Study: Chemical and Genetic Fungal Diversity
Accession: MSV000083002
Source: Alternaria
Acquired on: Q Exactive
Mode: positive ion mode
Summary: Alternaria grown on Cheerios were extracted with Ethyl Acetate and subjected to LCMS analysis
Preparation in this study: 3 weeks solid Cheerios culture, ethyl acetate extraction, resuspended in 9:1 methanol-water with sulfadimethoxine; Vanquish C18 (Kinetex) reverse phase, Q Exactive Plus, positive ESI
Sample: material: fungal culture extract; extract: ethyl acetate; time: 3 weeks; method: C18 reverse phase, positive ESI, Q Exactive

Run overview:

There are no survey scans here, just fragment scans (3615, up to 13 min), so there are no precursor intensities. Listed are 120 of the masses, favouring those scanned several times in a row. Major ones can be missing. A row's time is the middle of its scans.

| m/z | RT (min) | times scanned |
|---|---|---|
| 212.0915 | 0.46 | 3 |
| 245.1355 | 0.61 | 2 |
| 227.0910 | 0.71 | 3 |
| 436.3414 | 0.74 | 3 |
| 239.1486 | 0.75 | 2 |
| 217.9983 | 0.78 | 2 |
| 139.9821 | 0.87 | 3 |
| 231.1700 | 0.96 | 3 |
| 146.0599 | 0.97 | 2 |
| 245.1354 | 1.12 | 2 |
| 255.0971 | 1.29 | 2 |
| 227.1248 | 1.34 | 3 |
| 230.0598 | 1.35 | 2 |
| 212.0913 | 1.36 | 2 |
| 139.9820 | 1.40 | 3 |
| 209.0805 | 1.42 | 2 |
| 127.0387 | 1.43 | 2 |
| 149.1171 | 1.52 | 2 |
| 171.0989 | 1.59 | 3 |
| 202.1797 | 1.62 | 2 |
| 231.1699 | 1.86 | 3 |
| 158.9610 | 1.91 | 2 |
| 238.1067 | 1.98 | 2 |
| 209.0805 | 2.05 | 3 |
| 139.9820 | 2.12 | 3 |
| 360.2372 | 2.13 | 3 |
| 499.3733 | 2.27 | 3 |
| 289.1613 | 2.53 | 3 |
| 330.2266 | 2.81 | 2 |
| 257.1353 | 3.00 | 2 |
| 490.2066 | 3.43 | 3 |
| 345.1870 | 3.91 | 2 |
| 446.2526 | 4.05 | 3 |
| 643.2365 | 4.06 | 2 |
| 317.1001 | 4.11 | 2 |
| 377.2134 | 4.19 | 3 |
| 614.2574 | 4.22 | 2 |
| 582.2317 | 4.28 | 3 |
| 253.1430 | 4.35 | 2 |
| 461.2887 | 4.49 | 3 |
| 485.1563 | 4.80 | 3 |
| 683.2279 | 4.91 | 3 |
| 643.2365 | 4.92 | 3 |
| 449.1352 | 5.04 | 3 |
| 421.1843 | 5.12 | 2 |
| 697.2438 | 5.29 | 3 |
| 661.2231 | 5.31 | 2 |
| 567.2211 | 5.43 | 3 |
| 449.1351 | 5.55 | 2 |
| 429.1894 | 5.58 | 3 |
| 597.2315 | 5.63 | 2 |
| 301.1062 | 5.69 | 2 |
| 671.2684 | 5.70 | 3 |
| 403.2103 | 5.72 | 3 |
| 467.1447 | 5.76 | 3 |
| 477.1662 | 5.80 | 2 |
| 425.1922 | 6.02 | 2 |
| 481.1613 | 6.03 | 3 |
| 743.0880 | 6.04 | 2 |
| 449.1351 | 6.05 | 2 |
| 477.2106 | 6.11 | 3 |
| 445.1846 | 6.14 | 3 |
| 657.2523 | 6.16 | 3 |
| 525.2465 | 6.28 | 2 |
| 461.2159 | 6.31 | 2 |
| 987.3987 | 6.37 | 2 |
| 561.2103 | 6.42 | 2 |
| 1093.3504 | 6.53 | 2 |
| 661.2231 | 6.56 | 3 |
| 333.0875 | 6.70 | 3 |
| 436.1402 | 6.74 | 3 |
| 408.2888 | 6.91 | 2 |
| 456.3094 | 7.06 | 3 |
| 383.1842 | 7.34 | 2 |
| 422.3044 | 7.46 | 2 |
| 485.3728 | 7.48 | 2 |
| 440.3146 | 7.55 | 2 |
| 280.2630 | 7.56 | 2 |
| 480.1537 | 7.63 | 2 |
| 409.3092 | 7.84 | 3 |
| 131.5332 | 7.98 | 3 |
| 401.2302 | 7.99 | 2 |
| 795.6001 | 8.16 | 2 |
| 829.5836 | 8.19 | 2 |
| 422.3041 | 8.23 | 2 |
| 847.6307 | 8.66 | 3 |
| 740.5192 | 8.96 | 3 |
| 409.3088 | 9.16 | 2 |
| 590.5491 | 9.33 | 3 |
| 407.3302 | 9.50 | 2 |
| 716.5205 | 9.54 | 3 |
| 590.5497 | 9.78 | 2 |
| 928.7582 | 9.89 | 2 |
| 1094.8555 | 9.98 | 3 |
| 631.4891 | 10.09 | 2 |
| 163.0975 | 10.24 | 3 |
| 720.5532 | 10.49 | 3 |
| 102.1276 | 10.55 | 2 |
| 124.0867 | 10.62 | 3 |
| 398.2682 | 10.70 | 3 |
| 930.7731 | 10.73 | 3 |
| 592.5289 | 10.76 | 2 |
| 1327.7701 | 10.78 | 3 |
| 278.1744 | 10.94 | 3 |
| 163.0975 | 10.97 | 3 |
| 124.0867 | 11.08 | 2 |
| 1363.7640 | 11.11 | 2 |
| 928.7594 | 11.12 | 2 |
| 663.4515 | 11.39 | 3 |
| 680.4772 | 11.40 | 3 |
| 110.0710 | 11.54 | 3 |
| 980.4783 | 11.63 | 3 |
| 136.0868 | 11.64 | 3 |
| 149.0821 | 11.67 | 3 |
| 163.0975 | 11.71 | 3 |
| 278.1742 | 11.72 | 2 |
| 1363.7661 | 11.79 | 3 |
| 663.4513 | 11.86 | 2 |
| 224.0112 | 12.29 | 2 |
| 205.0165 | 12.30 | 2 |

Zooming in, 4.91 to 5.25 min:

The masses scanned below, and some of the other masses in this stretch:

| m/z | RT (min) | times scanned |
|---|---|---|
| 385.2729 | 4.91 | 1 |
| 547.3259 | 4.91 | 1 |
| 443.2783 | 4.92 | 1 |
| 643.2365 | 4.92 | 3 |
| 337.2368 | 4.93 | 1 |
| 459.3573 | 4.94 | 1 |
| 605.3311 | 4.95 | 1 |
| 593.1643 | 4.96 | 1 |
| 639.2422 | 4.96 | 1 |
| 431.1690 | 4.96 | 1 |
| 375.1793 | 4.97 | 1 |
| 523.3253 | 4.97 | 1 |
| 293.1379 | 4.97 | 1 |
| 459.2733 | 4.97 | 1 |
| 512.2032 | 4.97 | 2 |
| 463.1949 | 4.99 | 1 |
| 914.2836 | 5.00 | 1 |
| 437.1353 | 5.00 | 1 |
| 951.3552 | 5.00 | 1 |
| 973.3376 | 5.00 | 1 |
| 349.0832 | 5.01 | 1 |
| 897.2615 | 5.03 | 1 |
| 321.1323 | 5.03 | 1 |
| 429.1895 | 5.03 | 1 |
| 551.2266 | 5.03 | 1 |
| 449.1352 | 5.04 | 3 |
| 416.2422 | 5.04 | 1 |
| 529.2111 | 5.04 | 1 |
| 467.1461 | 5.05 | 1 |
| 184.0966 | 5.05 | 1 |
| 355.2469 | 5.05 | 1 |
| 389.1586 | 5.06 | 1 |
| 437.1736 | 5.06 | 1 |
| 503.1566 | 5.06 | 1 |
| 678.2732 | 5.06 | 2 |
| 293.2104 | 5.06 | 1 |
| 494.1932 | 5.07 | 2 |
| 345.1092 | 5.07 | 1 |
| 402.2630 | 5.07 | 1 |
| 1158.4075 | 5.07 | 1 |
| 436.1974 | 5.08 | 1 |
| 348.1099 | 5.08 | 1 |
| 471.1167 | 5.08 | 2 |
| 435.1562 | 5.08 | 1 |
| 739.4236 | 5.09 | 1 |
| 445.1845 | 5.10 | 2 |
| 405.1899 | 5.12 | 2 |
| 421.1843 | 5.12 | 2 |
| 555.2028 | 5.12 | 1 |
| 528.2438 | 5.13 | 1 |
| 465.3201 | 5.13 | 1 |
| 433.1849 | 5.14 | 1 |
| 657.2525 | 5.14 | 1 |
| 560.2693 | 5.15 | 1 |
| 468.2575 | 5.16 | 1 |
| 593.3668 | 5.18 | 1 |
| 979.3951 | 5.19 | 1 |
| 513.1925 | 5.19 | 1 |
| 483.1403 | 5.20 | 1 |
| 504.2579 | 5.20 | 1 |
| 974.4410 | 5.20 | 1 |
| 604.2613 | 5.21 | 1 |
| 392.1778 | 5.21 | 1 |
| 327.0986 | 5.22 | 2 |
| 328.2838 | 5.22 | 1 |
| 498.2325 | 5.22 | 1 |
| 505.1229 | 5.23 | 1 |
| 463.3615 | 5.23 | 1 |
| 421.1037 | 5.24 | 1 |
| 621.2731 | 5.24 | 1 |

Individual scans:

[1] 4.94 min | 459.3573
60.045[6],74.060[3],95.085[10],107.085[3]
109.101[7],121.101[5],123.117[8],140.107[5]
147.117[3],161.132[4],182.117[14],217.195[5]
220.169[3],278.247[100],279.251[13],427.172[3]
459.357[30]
Ion formula probably C28H47N2O3+. Estimated probability 0.65.
Peak formulas, by exact mass:
60.045 C2H6NO+
95.085 C7H11+
109.101 C8H13+
121.101 C9H13+
123.117 C9H15+
140.107 C8H14NO+
182.117 C10H16NO2+
217.195 C16H25+
278.247 C18H32NO+
459.357 precursor

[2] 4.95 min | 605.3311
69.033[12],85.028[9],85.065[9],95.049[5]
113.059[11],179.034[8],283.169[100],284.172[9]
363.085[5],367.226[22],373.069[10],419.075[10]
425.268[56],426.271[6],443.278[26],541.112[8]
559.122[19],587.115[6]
C33H49O10+; most likely C33H48O10 as [M+H]+. No structure assigned. Estimated probability 0.84. Class: Steroids and steroid derivatives.
Peak formulas, by exact mass:
69.033 C4H5O+
85.028 C4H5O2+
85.065 C5H9O+
95.049 C6H7O+
113.059 C6H9O2+
179.034 C9H7O4+
283.169 C19H23O2+
367.226 C24H31O3+
425.268 C27H37O4+
443.278 C27H39O5+

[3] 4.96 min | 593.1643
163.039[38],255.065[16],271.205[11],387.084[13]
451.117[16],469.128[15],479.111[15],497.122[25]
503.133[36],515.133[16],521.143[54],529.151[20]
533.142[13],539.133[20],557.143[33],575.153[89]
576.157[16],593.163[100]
C31H29O12+; most likely C31H28O12 as [M+H]+. No structure assigned. Estimated probability 0.94.
Peak formulas, by exact mass:
163.039 C9H7O3+
255.065 C15H11O4+
387.084 C23H15O6+
451.117 C28H19O6+
469.128 C28H21O7+
479.111 C29H19O7+
497.122 C29H21O8+
503.133 C28H23O9+
515.133 C29H23O9+
521.143 C28H25O10+
529.151 C30H25O9+
533.142 C29H25O10+
539.133 C31H23O9+
557.143 C31H25O10+
575.153 C31H27O11+
593.163 precursor

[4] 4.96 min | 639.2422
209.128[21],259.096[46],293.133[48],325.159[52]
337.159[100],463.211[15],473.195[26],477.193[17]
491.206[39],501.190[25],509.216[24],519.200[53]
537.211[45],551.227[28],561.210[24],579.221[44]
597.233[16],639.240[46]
Ion formula C34H39O12+; adduct and structure open. Estimated probability 1.00.
Peak formulas, by exact mass:
259.096 C15H15O4+
293.133 C23H17+
325.159 C24H21O+
337.159 C25H21O+
463.211 C28H31O6+
473.195 C29H29O6+
491.206 C29H31O7+
501.190 C30H29O7+
509.216 C29H33O8+
519.200 C30H31O8+
537.211 C30H33O9+
551.227 C31H35O9+
561.210 C32H33O9+
579.221 C32H35O10+
597.233 C32H37O11+
639.240 precursor

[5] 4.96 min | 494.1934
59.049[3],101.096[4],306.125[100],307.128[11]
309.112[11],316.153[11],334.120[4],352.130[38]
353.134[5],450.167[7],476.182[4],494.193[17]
Best formula C24H24FN7O4 as [M+H]+; not identified further.
Peak formulas, by exact mass:
101.096 C6H13O+
306.125 C15H17FN3O3+
450.167 C22H21FN7O3+
476.182 C24H23FN7O3+
494.193 precursor

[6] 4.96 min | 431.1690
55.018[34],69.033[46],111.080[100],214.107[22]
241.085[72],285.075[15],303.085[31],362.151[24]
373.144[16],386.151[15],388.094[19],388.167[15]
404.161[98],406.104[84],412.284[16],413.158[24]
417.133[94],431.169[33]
Ion formula probably C23H27O8+. Estimated probability 0.88.
Peak formulas, by exact mass:
55.018 C3H3O+
69.033 C4H5O+
111.080 C7H11O+
241.085 C15H13O3+
285.075 C16H13O5+
303.085 C16H15O6+
413.158 C23H25O7+
431.169 precursor

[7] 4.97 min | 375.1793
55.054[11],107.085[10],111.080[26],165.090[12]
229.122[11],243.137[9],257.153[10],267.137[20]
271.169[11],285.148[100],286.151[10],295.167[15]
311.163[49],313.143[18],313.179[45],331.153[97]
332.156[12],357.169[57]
Ion formula C21H27O6+; adduct and structure open. Estimated probability 1.00.
Peak formulas, by exact mass:
55.054 C4H7+
107.085 C8H11+
111.080 C7H11O+
165.090 C10H13O2+
229.122 C15H17O2+
243.137 C16H19O2+
257.153 C17H21O2+
267.137 C18H19O2+
271.169 C18H23O2+
285.148 C18H21O3+
295.167 C20H23O2+
311.163 C20H23O3+
313.143 C19H21O4+
313.179 C20H25O3+
331.153 C19H23O5+
357.169 C21H25O5+

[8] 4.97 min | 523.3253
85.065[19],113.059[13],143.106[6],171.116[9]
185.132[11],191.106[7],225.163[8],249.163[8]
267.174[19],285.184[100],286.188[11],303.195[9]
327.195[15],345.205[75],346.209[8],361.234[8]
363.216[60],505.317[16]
C29H47O8+; most likely C29H46O8 as [M+H]+. No structure assigned. Estimated probability 0.99.
Peak formulas, by exact mass:
85.065 C5H9O+
113.059 C6H9O2+
143.106 C8H15O2+
171.116 C13H15+
185.132 C14H17+
191.106 C12H15O2+
225.163 C17H21+
249.163 C19H21+
267.174 C19H23O+
285.184 C19H25O2+
303.195 C19H27O3+
345.205 C21H29O4+
363.216 C21H31O5+
505.317 C29H45O7+

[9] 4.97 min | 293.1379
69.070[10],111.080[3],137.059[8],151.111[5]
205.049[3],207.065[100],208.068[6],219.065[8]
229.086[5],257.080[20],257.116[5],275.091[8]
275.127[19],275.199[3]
C16H21O5+; most likely C16H20O5 as [M+H]+. No structure assigned. Estimated probability 0.84.
Peak formulas, by exact mass:
69.070 C5H9+
137.059 C8H9O2+
151.111 C10H15O+
207.065 C11H11O4+
219.065 C12H11O4+
229.086 C14H13O3+
257.116 C16H17O3+
275.127 C16H19O4+

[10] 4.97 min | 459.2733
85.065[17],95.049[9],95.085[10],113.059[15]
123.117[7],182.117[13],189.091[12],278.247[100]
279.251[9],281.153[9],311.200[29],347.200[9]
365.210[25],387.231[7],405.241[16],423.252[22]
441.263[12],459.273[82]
C27H39O6+; most likely C27H38O6 as [M+H]+. No structure assigned. Estimated probability 0.83.
Peak formulas, by exact mass:
85.065 C5H9O+
95.049 C6H7O+
95.085 C7H11+
113.059 C6H9O2+
123.117 C9H15+
189.091 C12H13O2+
281.153 C19H21O2+
311.200 C21H27O2+
347.200 C24H27O2+
365.210 C24H29O3+
387.231 C27H31O2+
405.241 C27H33O3+
423.252 C27H35O4+
441.263 C27H37O5+
459.273 precursor

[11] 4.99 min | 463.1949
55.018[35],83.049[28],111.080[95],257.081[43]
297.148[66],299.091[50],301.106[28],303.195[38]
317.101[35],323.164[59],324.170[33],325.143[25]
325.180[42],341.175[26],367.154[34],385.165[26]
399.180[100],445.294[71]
C24H31O9+; most likely C24H30O9 as [M+H]+. No structure assigned. Estimated probability 0.84.
Structure candidates for C24H30O9 [M+H]+, most likely first:
19% Retrocalamin, COC(=O)CC(O)C1(C)CC(=O)C(O)C2(C)C1CCC1(C)C(c3ccoc3)OC(=O)C3OC312
81% something else
Peak formulas, by exact mass:
55.018 C3H3O+
83.049 C5H7O+
111.080 C7H11O+
257.081 C15H13O4+
297.148 C19H21O3+
299.091 C17H15O5+
301.106 C17H17O5+
303.195 C19H27O3+
317.101 C17H17O6+
323.164 C21H23O3+
324.170 C21H24O3+•
325.143 C20H21O4+
325.180 C21H25O3+
341.175 C21H25O4+
367.154 C22H23O5+
385.165 C22H25O6+
399.180 C23H27O6+

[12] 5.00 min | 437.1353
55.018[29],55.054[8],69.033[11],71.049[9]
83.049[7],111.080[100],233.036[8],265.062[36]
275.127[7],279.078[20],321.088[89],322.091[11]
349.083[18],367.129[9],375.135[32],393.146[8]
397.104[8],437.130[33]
Ranked ion formulas (unconfirmed): C22H26ClO7+ 0.32; C26H22NaO5+ 0.22. Small ions: 111.080 C7H11O+, 83.049 C5H7O+, 71.049 C4H7O+, 69.033 C4H5O+, 55.054 C4H7+, 55.018 C3H3O+.

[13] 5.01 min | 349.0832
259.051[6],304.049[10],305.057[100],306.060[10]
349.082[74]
Ion formula probably C19H18KO4+. This ion alone may not settle the call. Estimated probability 0.71.
Peak formulas, by exact mass:
259.051 C16H12KO+
304.049 C17H13KO3+•
305.057 C17H14KO3+
349.082 precursor

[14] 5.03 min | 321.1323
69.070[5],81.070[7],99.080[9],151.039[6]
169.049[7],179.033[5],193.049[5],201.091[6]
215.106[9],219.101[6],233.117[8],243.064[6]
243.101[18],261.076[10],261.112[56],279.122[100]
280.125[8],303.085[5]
C17H21O6+; most likely C17H20O6 as [M+H]+. No structure assigned. Estimated probability 0.96.
Peak formulas, by exact mass:
69.070 C5H9+
81.070 C6H9+
99.080 C6H11O+
151.039 C8H7O3+
169.049 C8H9O4+
179.033 C9H7O4+
193.049 C10H9O4+
201.091 C13H13O2+
215.106 C14H15O2+
219.101 C13H15O3+
233.117 C14H17O3+
243.064 C14H11O4+
243.101 C15H15O3+
261.076 C14H13O5+
261.112 C15H17O4+
279.122 C15H19O5+

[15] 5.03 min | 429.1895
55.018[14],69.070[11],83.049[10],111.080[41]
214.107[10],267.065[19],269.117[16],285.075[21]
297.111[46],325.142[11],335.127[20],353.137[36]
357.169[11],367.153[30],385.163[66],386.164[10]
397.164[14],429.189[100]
C24H29O7+; most likely C24H28O7 as [M+H]+. No structure assigned. Estimated probability 0.78.
Peak formulas, by exact mass:
55.018 C3H3O+
69.070 C5H9+
83.049 C5H7O+
111.080 C7H11O+
267.065 C16H11O4+
269.117 C17H17O3+
285.075 C16H13O5+
297.111 C18H17O4+
325.142 C20H21O4+
335.127 C21H19O4+
353.137 C21H21O5+
357.169 C21H25O5+
367.153 C22H23O5+
385.163 C22H25O6+
397.164 C23H25O6+
429.189 precursor

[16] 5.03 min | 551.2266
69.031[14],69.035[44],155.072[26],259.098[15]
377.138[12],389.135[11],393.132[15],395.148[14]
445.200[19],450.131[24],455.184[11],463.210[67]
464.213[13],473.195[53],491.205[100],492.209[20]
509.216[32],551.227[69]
Losses from the precursor: C2H2O to 509.216, C2H4O2 to 491.205.

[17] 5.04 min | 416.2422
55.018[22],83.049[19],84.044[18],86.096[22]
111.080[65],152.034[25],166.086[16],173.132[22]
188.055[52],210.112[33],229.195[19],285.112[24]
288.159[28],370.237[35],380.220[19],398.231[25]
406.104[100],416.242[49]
C24H34NO5+; most likely C24H33NO5 as [M+H]+. No structure assigned. Estimated probability 0.96.
Peak formulas, by exact mass:
55.018 C3H3O+
83.049 C5H7O+
84.044 C4H6NO+
86.096 C5H12N+
111.080 C7H11O+
152.034 C7H6NO3+
166.086 C9H12NO2+
173.132 C13H17+
188.055 C7H10NO5+
210.112 C11H16NO3+
229.195 C17H25+
285.112 C17H17O4+
288.159 C17H22NO3+
370.237 C23H32NO3+
380.220 C24H30NO3+
398.231 C24H32NO4+
416.242 precursor

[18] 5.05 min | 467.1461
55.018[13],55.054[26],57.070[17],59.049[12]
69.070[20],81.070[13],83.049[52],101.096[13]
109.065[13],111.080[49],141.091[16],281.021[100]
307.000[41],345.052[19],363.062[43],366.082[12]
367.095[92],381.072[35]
Comes out with scan 15, and together they fit one molecule, C24H28O7, as [M+H]+ there and [M+K]+ here. That would make the ion C24H28KO7+.
Peak formulas, by exact mass:
55.018 C3H3O+
55.054 C4H7+
57.070 C4H9+
59.049 C3H7O+
69.070 C5H9+
81.070 C6H9+
83.049 C5H7O+
101.096 C6H13O+
109.065 C7H9O+
111.080 C7H11O+
141.091 C8H13O2+
281.021 C14H10KO4+
307.000 C15H8KO5+
363.062 C19H16KO5+
367.095 C19H20KO5+
381.072 C19H18KO6+

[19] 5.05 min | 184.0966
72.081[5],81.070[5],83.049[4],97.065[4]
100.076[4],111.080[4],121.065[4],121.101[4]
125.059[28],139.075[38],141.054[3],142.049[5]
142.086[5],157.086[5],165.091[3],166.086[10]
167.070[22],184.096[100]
Ion formula C9H14NO3+; adduct and structure open. Estimated probability 1.00.
Peak formulas, by exact mass:
72.081 C4H10N+
81.070 C6H9+
83.049 C5H7O+
97.065 C6H9O+
100.076 C5H10NO+
111.080 C7H11O+
121.065 C8H9O+
125.059 C7H9O2+
139.075 C8H11O2+
141.054 C7H9O3+
142.049 C6H8NO3+
142.086 C7H12NO2+
157.086 C8H13O3+
166.086 C9H12NO2+
167.070 C9H11O3+
184.096 precursor

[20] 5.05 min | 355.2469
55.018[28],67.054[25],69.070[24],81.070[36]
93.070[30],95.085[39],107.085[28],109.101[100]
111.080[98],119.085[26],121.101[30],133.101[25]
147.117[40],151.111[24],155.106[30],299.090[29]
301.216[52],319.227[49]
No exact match. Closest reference: FA 18:2;O3 ([M+H-H2O]+ 311.2217), shifted by +44.0262 (+C2H4O). Ion formula C20H35O5+. Treat the relationship as a lead only.
Peak formulas, by exact mass:
67.054 C5H7+
69.070 C5H9+
81.070 C6H9+
93.070 C7H9+
95.085 C7H11+
107.085 C8H11+
109.101 C8H13+
111.080 C7H11O+
119.085 C9H11+
121.101 C9H13+
133.101 C10H13+
147.117 C11H15+
151.111 C10H15O+
155.106 C9H15O2+
301.216 C20H29O2+
319.227 C20H31O3+

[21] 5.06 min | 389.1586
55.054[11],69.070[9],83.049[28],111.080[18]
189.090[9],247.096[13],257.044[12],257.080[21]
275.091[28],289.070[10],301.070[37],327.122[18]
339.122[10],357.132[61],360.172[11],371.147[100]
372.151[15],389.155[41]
Ion formula C21H25O7+; adduct and structure open. Estimated probability 0.98.
Peak formulas, by exact mass:
55.054 C4H7+
69.070 C5H9+
83.049 C5H7O+
111.080 C7H11O+
189.090 C12H13O2+
247.096 C14H15O4+
257.044 C14H9O5+
257.080 C15H13O4+
275.091 C15H15O5+
289.070 C15H13O6+
301.070 C16H13O6+
327.122 C19H19O5+
339.122 C20H19O5+
357.132 C20H21O6+
371.147 C21H23O6+
389.155 precursor

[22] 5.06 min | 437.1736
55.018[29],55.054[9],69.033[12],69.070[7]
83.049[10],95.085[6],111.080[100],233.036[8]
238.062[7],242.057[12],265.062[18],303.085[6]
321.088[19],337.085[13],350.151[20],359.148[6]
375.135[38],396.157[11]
Ranked ion formulas (unconfirmed): C21H29N2O6S+ 0.19. Small ions: 111.080 C7H11O+, 95.085 C7H11+, 83.049 C5H7O+, 69.070 C5H9+, 69.033 C4H5O+, 55.054 C4H7+, 55.018 C3H3O+.

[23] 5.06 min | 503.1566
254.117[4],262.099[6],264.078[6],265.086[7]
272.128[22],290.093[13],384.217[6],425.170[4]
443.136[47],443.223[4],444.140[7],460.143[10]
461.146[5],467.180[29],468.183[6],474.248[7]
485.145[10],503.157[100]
Ion formula probably C25H28ClN2O7+. Estimated probability 0.60.
Peak formulas, by exact mass:
254.117 C16H16NO2+
262.099 C15H17ClNO+
264.078 C14H15ClNO2+
265.086 C17H13O3+
272.128 C16H18NO3+
290.093 C16H17ClNO2+
425.170 C23H25N2O6+
443.136 C23H24ClN2O5+
461.146 C23H26ClN2O6+
467.180 C25H27N2O7+
485.145 C25H26ClN2O6+
503.157 precursor

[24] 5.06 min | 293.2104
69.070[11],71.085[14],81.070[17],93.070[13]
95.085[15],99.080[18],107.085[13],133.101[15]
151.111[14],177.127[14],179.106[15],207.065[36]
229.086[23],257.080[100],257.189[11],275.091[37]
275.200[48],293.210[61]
Ion formula C18H29O3+; adduct and structure open. Estimated probability 0.98.
Peak formulas, by exact mass:
69.070 C5H9+
71.085 C5H11+
81.070 C6H9+
93.070 C7H9+
95.085 C7H11+
99.080 C6H11O+
107.085 C8H11+
133.101 C10H13+
151.111 C10H15O+
177.127 C12H17O+
179.106 C11H15O2+
257.189 C18H25O+
275.200 C18H27O2+
293.210 precursor

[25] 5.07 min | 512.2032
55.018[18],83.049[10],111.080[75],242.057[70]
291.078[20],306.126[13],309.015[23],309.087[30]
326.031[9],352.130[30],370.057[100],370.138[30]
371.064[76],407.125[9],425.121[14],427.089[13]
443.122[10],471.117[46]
Small ions: 111.080 C7H11O+, 83.049 C5H7O+, 55.018 C3H3O+.

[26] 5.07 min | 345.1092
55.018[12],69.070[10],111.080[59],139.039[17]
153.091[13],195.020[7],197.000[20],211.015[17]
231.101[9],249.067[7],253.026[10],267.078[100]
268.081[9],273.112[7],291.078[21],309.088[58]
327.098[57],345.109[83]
C16H22ClO6+; most likely C16H21ClO6 as [M+H]+. No structure assigned. Estimated probability 0.94.
Peak formulas, by exact mass:
55.018 C3H3O+
69.070 C5H9+
111.080 C7H11O+
139.039 C7H7O3+
153.091 C9H13O2+
195.020 C10H8ClO2+
197.000 C9H6ClO3+
211.015 C10H8ClO3+
231.101 C14H15O3+
249.067 C14H14ClO2+
267.078 C14H16ClO3+
273.112 C16H17O4+
291.078 C16H16ClO3+
309.088 C16H18ClO4+
327.098 C16H20ClO5+
345.109 precursor

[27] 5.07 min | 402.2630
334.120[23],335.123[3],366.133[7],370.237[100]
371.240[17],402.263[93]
C24H36NO4+; most likely C24H35NO4 as [M+H]+. No structure assigned. Estimated probability 0.82.
Peak formulas, by exact mass:
370.237 C23H32NO3+
402.263 precursor

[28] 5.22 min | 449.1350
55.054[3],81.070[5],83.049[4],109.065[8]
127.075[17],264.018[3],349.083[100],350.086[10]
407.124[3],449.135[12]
Ranked ion formulas (unconfirmed): C23H26ClO7+ 0.16. Small ions: 127.075 C7H11O2+, 109.065 C7H9O+, 81.070 C6H9+.

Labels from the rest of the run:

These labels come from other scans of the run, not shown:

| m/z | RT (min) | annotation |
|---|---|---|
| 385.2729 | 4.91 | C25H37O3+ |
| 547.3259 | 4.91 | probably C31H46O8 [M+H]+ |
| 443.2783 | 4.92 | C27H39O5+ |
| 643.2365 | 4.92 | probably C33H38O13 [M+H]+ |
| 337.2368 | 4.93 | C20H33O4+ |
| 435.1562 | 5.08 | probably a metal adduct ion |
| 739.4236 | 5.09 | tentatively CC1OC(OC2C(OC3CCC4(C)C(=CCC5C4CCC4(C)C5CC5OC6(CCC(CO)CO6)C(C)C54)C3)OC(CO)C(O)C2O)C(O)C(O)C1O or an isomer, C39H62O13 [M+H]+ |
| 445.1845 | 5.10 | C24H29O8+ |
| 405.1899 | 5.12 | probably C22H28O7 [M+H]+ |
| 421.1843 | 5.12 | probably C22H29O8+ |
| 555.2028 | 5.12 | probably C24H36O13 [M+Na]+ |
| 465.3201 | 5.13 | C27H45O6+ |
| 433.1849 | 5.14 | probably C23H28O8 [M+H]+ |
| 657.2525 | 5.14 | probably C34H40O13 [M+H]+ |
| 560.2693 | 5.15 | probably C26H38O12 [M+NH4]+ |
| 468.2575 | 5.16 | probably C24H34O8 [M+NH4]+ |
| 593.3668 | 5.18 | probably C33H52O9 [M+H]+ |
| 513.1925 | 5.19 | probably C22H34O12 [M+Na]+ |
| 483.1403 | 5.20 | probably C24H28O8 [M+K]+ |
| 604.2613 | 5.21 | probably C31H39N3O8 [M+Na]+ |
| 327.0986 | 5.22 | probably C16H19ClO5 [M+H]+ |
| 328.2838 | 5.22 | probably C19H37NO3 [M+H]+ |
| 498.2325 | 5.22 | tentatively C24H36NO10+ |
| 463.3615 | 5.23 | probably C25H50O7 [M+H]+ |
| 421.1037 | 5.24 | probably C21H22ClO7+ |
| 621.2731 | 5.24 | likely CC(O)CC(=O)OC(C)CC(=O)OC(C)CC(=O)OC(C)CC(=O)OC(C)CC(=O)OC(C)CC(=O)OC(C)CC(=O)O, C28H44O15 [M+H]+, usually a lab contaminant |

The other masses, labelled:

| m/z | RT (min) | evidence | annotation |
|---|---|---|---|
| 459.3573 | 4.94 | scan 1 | tentatively C28H47N2O3+ |
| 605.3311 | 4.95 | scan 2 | probably C33H48O10 [M+H]+ |
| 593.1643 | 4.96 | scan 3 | probably C31H28O12 [M+H]+ |
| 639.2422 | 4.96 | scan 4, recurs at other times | C34H39O12+ (perhaps background, or a peak's tail) |
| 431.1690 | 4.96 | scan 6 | tentatively C23H27O8+ |
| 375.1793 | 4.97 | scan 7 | C21H27O6+ |
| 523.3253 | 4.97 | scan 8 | probably C29H46O8 [M+H]+ |
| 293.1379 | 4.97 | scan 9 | probably C16H20O5 [M+H]+ |
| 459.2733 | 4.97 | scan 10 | probably C27H38O6 [M+H]+ |
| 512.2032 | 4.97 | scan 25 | unassigned |
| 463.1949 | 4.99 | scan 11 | probably C24H30O9 [M+H]+ |
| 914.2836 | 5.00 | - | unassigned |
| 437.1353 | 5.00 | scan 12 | unassigned |
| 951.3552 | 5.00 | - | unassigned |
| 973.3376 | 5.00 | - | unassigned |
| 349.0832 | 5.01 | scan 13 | tentatively C19H18KO4+ |
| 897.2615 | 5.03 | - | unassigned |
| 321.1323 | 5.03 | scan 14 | probably C17H20O6 [M+H]+ |
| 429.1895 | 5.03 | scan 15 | probably C24H28O7 [M+H]+ |
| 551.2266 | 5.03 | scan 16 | unassigned |
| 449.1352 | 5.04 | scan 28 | unassigned |
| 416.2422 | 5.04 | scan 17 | probably C24H33NO5 [M+H]+ |
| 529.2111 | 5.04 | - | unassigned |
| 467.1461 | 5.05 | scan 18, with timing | probably [M+K]+ of the molecule that gives 429.1895 (C24H28O7) |
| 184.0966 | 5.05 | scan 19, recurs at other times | C9H14NO3+ (perhaps background, or a peak's tail) |
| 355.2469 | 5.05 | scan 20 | C20H35O5+ |
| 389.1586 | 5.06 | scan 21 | C21H25O7+ |
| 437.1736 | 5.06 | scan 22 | unassigned |
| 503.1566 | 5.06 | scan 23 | tentatively C25H28ClN2O7+ |
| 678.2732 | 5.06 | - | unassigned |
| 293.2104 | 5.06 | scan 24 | C18H29O3+ |
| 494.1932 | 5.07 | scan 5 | probably C24H24FN7O4 [M+H]+ |
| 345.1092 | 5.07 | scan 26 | probably C16H21ClO6 [M+H]+ |
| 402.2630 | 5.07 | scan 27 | probably C24H35NO4 [M+H]+ |
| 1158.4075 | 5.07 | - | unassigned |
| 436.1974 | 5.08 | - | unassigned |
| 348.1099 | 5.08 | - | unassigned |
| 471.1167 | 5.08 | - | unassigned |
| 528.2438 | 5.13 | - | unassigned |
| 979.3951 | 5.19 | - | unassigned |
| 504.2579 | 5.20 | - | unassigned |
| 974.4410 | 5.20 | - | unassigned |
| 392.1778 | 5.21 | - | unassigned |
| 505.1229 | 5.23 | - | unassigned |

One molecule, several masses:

- At 5.03 min, 2 masses probably come from one molecule, C24H28O7: 429.1895 [M+H]+ and 467.1461 [M+K]+.